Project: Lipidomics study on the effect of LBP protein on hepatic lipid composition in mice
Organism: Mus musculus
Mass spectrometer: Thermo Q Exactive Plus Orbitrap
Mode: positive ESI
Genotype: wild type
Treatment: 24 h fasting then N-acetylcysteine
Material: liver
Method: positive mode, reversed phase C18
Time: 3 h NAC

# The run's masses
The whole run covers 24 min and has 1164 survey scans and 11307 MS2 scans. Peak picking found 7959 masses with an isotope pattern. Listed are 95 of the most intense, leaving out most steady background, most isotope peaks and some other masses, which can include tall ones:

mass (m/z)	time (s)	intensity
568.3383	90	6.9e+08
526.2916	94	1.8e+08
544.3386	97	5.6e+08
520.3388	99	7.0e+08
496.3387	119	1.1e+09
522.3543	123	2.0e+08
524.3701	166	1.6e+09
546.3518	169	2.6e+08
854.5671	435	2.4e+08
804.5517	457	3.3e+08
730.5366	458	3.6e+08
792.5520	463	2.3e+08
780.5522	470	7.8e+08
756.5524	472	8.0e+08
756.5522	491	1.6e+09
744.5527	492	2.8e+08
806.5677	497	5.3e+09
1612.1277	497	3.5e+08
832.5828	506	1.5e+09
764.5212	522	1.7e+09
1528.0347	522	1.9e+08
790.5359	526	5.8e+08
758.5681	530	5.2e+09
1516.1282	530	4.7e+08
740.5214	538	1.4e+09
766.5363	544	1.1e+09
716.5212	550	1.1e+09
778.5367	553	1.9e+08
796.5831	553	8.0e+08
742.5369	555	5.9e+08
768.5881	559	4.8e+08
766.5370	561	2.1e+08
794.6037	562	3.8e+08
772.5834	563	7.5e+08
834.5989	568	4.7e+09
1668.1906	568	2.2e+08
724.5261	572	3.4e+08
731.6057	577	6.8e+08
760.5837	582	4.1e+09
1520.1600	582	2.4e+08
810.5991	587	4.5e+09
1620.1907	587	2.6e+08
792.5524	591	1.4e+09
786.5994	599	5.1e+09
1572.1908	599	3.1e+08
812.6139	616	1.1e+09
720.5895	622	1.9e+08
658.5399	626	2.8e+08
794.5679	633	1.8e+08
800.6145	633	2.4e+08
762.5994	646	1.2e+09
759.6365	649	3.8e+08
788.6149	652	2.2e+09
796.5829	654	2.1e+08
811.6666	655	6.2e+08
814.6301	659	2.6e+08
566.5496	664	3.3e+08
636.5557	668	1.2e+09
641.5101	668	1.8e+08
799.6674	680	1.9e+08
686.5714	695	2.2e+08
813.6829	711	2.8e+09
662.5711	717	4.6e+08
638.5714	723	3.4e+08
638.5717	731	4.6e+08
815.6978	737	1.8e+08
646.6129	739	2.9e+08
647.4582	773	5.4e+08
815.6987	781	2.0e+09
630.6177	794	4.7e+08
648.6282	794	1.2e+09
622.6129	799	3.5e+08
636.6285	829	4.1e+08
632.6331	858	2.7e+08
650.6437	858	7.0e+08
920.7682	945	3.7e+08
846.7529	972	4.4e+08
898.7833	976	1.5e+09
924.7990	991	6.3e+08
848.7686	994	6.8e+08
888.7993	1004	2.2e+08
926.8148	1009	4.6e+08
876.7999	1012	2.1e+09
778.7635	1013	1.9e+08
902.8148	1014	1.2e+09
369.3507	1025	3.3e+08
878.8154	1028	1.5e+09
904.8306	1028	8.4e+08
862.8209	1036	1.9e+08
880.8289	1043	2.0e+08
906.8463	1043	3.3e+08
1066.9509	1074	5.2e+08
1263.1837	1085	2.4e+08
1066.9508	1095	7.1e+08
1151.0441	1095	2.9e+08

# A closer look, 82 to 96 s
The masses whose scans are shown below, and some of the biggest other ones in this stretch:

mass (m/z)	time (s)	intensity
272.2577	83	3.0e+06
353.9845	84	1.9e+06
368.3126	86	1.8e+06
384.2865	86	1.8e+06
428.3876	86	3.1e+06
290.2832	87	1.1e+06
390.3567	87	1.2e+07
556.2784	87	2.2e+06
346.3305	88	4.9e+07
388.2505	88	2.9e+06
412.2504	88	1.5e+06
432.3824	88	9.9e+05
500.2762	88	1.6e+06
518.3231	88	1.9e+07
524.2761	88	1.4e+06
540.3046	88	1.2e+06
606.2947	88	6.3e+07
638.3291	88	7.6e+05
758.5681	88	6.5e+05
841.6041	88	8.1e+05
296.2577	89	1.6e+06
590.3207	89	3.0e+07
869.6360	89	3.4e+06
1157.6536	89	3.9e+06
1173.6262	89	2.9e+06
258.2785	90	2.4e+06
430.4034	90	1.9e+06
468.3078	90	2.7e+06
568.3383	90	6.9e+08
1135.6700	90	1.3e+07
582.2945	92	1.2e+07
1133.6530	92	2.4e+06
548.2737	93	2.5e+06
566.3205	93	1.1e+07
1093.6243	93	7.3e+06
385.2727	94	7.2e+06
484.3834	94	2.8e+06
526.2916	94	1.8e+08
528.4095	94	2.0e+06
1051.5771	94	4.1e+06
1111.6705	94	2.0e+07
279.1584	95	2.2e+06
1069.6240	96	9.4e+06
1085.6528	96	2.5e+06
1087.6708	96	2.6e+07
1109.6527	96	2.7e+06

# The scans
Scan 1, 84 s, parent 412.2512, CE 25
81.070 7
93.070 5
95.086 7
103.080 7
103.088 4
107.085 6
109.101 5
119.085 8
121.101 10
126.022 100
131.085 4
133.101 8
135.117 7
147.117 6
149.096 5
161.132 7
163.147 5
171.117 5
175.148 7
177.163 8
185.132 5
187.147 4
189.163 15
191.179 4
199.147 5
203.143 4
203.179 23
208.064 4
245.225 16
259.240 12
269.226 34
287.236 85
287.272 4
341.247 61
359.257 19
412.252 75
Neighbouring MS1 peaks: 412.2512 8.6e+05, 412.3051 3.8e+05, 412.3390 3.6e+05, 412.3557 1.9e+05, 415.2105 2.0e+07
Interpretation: A weak lead: FA 20:4 amide of taurine, C22H37NO4S, [M+H]+. Confidence 0.64. The spectrum may be mixed.
Fragment ions: 81.070 C6H9+; 93.070 C7H9+; 95.086 C7H11+; 107.085 C8H11+; 109.101 C8H13+; 119.085 C9H11+; 121.101 C9H13+; 126.022 C2H8NO3S+; 131.085 C10H11+; 133.101 C10H13+; 135.117 C10H15+; 147.117 C11H15+; 149.096 C10H13O+; 161.132 C12H17+; 171.117 C13H15+; 175.148 C13H19+; 191.179 C14H23+; 203.143 C14H19O+; 203.179 C15H23+; 208.064 C7H14NO4S+; 269.226 C20H29+; 287.236 C20H31O+; 412.252 precursor

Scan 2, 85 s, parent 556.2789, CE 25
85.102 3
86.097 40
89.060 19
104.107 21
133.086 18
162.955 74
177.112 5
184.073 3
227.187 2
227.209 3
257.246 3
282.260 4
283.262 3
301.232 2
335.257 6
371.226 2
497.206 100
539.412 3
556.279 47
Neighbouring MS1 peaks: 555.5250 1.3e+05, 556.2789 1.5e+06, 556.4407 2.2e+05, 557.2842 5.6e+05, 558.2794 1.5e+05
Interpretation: Likely the lipid LPC 18:3 (C26H48NO7P, [M+K]+). Another ion of the same compound would help confirm this. Confidence 0.79.
Fragment ions: 86.097 C5H12N+; 104.107 C5H14NO+; 162.955 C2H5KO4P+; 497.206 C23H39KO7P+ (C3H9N lost); 556.279 precursor

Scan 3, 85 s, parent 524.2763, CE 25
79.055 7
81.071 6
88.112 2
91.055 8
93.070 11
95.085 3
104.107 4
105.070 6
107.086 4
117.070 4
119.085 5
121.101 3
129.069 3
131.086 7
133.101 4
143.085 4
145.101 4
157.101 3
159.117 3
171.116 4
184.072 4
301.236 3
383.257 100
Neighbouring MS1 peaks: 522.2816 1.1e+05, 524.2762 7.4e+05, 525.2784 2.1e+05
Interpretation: Level 4: C27H42NO7P | [M+H]+.
Fragment ions: 79.055 C6H7+; 81.071 C6H9+; 91.055 C7H7+; 93.070 C7H9+; 104.107 C5H14NO+; 105.070 C8H9+; 119.085 C9H11+; 131.086 C10H11+; 133.101 C10H13+

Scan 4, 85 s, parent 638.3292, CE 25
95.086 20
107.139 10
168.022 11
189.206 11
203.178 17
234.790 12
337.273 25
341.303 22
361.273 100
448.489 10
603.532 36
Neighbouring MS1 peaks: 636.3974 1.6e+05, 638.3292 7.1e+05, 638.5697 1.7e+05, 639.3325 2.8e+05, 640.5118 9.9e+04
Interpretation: A weak lead: LPI 20:4, C29H49O12P, [M+NH4]+. This scan alone may not settle the call. Confidence 0.67.
Fragment ions: 95.086 C7H11+; 337.273 C21H37O3+; 361.273 C23H37O3+

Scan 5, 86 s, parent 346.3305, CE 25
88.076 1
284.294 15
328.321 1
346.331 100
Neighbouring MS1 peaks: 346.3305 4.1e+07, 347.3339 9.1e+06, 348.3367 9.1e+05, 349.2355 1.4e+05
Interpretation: [M+H]+ of C20H43NO3; a weak lead is 2-[2-(2-hydroxyethoxy)ethyl-tetradecylamino]ethanol, CCCCCCCCCCCCCCN(CCO)CCOCCO or something close to it. Confidence 0.65.
Fragment ions: 284.294 C18H38NO+ (C2H6O2 lost); 328.321 C20H42NO2+ (H2O lost); 346.331 precursor

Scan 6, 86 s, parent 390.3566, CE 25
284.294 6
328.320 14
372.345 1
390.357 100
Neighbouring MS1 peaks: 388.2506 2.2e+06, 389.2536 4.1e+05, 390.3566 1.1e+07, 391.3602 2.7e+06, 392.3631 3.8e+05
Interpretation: Tentative composition C22H48NO4+. Confidence 0.60.
Fragment ions: 284.294 C18H38NO+; 328.320 C20H42NO2+ (C2H6O2 lost); 390.357 precursor
Structure candidates for C22H47NO4 [M+H]+, most likely first: CCCCCCCCCCCCCCN(CCOCCO)CCOCCO, p=26%; something else, p=74%

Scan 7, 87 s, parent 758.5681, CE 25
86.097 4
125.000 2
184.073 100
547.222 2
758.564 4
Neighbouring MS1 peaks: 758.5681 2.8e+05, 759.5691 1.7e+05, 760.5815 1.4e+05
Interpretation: Level 3: PC 34:2 | C42H80NO8P | [M+H]+. Only the total of carbons and double bonds is known.
Fragment ions: 86.097 C5H12N+; 184.073 C5H15NO4P+; 758.564 precursor

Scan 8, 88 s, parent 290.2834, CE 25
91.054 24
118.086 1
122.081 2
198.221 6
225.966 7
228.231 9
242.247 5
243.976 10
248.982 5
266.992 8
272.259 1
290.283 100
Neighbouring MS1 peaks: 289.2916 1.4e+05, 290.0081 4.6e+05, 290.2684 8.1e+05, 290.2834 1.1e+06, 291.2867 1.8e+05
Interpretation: Fragments with one fitting formula: 91.054 C7H7+. The spectrum may be mixed.

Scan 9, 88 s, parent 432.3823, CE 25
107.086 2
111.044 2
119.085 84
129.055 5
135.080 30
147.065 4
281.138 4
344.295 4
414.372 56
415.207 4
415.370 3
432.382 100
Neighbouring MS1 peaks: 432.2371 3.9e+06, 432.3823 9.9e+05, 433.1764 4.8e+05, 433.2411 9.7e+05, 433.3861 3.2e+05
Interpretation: Tentative composition C28H50NO2+. Confidence 0.82. The spectrum may be mixed.
Fragment ions: 119.085 C9H11+; 135.080 C9H11O+; 344.295 C23H38NO+ (C5H12O lost); 414.372 C28H48NO+ (H2O lost); 432.382 precursor

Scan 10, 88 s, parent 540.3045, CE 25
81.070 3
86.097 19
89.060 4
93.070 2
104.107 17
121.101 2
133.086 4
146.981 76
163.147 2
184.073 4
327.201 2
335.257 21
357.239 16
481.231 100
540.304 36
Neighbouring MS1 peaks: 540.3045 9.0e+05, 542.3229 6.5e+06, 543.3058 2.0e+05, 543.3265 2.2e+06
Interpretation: Comes out with scan 2, and the two masses fit one molecule, C26H48NO7P, as [M+K]+ there and [M+Na]+ here. A weak lead: LPC 18:3, C26H48NO7P, [M+Na]+. Confidence 0.63.
Fragment ions: 86.097 C5H12N+; 104.107 C5H14NO+; 146.981 C2H5NaO4P+; 335.257 C19H36NaO3+; 481.231 C23H39NaO7P+ (C3H9N lost); 540.304 precursor

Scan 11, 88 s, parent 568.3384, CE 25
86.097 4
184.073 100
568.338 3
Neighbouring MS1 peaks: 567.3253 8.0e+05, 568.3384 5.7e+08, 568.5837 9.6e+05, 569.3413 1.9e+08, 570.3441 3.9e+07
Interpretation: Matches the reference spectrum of LPC 22:6: C30H50NO7P, ion [M+H]+. Double-bond position and branching are not determined.
Fragment ions: 86.097 C5H12N+; 184.073 C5H15NO4P+; 568.338 precursor

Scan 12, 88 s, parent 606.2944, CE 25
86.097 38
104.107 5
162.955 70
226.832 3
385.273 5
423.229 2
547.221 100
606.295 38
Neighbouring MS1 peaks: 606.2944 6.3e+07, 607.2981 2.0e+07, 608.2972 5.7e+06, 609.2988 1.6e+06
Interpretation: Comes out with scan 11, and the two masses fit one molecule, C30H50NO7P, as [M+H]+ there and [M+K]+ here. Likely the lipid LPC 22:6 (C30H50NO7P, [M+K]+). Another ion of the same compound would help confirm this. Confidence 0.79.
Fragment ions: 86.097 C5H12N+; 104.107 C5H14NO+; 162.955 C2H5KO4P+; 547.221 C27H41KO7P+ (C3H9N lost); 606.295 precursor

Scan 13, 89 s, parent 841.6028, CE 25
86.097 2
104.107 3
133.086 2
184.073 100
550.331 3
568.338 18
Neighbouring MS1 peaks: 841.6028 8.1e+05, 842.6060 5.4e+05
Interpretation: Tentative composition C46H86N2O9P+. Confidence 0.61.
Fragment ions: 184.073 C5H15NO4P+; 568.338 C30H51NO7P+

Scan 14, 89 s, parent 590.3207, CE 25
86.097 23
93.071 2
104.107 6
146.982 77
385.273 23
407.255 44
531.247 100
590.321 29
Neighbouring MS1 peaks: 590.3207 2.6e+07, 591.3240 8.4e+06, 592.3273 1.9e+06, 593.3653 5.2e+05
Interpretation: Elutes with scan 11, and together they fit one molecule, C30H50NO7P, as [M+H]+ there and [M+Na]+ here. Likely the lipid LPC 22:6 (C30H50NO7P, [M+Na]+). Confidence 0.73.
Fragment ions: 86.097 C5H12N+; 104.107 C5H14NO+; 146.982 C2H5NaO4P+; 531.247 C27H41NaO7P+ (C3H9N lost); 590.321 precursor

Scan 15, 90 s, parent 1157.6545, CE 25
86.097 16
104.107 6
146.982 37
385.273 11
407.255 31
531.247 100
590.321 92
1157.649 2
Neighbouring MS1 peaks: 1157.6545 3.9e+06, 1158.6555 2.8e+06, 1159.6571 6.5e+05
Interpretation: Comes out with scan 11, and together they fit one molecule, C30H50NO7P, as [M+H]+ there and [2M+Na]+ here. So this ion is probably C60H100N2NaO14P2+.

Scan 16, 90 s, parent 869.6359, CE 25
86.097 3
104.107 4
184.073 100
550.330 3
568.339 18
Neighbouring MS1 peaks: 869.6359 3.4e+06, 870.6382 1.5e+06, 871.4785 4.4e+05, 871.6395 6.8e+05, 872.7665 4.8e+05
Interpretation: A weak lead: PC 40:5;O, C48H86NO9P, [M+NH4]+. Confidence 0.57.
Fragment ions: 184.073 C5H15NO4P+; 568.339 C30H51NO7P+

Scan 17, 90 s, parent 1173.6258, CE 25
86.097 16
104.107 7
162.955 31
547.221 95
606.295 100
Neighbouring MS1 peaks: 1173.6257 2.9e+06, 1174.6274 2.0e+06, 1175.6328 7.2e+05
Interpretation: Comes out with scan 11, and the two masses fit one molecule, C30H50NO7P, as [M+H]+ there and [2M+K]+ here. That would make the ion C60H100KN2O14P2+.

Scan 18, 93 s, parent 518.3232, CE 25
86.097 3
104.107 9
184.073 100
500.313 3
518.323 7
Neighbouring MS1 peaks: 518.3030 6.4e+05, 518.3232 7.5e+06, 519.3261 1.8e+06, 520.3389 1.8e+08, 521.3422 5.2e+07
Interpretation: Comes out with scan 2, and together they fit one molecule, C26H48NO7P, as [M+K]+ there and [M+H]+ here. Lipid: LPC 18:3 (C26H48NO7P, [M+H]+). Double-bond position and branching are not determined.
Fragment ions: 104.107 C5H14NO+; 184.073 C5H15NO4P+; 518.323 precursor

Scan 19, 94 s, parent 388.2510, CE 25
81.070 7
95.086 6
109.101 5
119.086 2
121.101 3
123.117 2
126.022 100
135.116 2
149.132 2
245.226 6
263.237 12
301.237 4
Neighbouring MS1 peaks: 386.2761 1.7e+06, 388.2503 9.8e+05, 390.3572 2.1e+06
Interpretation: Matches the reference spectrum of FA 18:2 amide of taurine: C20H37NO4S, ion [M+H]+. The chain is known only by its carbons and double bonds.
Fragment ions: 81.070 C6H9+; 95.086 C7H11+; 109.101 C8H13+; 119.086 C9H11+; 121.101 C9H13+; 123.117 C9H15+; 126.022 C2H8NO3S+; 135.116 C10H15+; 149.132 C11H17+; 245.226 C18H29+; 263.237 C18H31O+

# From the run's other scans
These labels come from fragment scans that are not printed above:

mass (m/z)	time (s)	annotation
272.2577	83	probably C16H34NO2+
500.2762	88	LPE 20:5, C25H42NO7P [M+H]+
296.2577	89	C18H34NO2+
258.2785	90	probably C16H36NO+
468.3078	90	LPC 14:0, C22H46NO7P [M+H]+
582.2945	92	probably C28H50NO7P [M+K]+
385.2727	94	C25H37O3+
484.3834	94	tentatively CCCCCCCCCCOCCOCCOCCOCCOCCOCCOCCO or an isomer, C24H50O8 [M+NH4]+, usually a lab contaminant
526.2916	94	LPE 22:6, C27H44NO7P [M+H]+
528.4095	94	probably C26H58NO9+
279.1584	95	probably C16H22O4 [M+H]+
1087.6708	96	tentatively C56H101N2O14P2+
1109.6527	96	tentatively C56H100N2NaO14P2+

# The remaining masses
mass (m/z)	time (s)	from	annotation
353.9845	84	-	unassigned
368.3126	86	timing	probably [M+Na]+ of the molecule that gives 346.3305 (C20H43NO3), usually a lab contaminant
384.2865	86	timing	probably [M+K]+ of the molecule that gives 346.3305 (C20H43NO3), usually a lab contaminant
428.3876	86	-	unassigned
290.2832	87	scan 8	unassigned
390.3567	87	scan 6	tentatively C22H48NO4+
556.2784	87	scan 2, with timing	probably [M+K]+ of the molecule that gives 518.3231 (LPC 18:3)
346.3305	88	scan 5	tentatively 2-[2-(2-hydroxyethoxy)ethyl-tetradecylamino]ethanol or an isomer, C20H43NO3 [M+H]+, usually a lab contaminant
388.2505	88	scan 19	putatively FA 18:2 amide of taurine, C20H37NO4S [M+H]+
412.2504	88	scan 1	tentatively FA 20:4 amide of taurine, C22H37NO4S [M+H]+ (the spectrum may be mixed)
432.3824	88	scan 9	tentatively C28H50NO2+ (the spectrum may be mixed)
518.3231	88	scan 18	LPC 18:3, C26H48NO7P [M+H]+
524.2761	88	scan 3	probably C27H42NO7P [M+H]+
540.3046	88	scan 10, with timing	probably [M+Na]+ of the molecule that gives 518.3231 (LPC 18:3)
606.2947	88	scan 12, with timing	probably [M+K]+ of the molecule that gives 568.3383 (putatively LPC 22:6)
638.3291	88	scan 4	tentatively LPI 20:4, C29H49O12P [M+NH4]+
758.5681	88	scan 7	PC 34:2, C42H80NO8P [M+H]+
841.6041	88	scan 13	tentatively C46H86N2O9P+
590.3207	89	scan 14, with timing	probably [M+Na]+ of the molecule that gives 568.3383 (putatively LPC 22:6)
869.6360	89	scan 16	tentatively PC 40:5;O, C48H86NO9P [M+NH4]+
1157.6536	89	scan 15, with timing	probably [2M+Na]+ of the molecule that gives 568.3383 (putatively LPC 22:6)
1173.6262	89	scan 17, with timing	probably [2M+K]+ of the molecule that gives 568.3383 (putatively LPC 22:6)
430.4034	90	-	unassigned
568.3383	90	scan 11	putatively LPC 22:6, C30H50NO7P [M+H]+
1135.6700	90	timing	probably [2M+H]+ of the molecule that gives 568.3383 (putatively LPC 22:6)
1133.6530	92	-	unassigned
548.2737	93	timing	probably [M+Na]+ of the molecule that gives 526.2916 (LPE 22:6)
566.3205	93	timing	probably [M+Na]+ of the molecule that gives 582.2945 (C28H50NO7P)
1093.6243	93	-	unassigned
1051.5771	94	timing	probably [2M+H]+ of the molecule that gives 526.2916 (LPE 22:6)
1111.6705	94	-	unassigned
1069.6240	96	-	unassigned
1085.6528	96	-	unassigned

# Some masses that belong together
- At 88 s, 3 masses probably come from one molecule, LPC 18:3 (C26H48NO7P): 518.3231 [M+H]+, 540.3046 [M+Na]+ and 556.2784 [M+K]+.
- At 88 s, 3 masses probably come from one molecule, tentatively 2-[2-(2-hydroxyethoxy)ethyl-tetradecylamino]ethanol or an isomer (C20H43NO3), usually a lab contaminant: 346.3305 [M+H]+, 368.3126 [M+Na]+ and 384.2865 [M+K]+.
- At 90 s, 6 masses probably come from one molecule, putatively LPC 22:6 (C30H50NO7P): 568.3383 [M+H]+, 590.3207 [M+Na]+, 606.2947 [M+K]+, 1135.6700 [2M+H]+, 1157.6536 [2M+Na]+ and 1173.6262 [2M+K]+.
- At 92 s, 2 masses probably come from one molecule, C28H50NO7P: 582.2945 [M+K]+ and 566.3205 [M+Na]+.
- At 94 s, 3 masses probably come from one molecule, LPE 22:6 (C27H44NO7P): 526.2916 [M+H]+, 548.2737 [M+Na]+ and 1051.5771 [2M+H]+.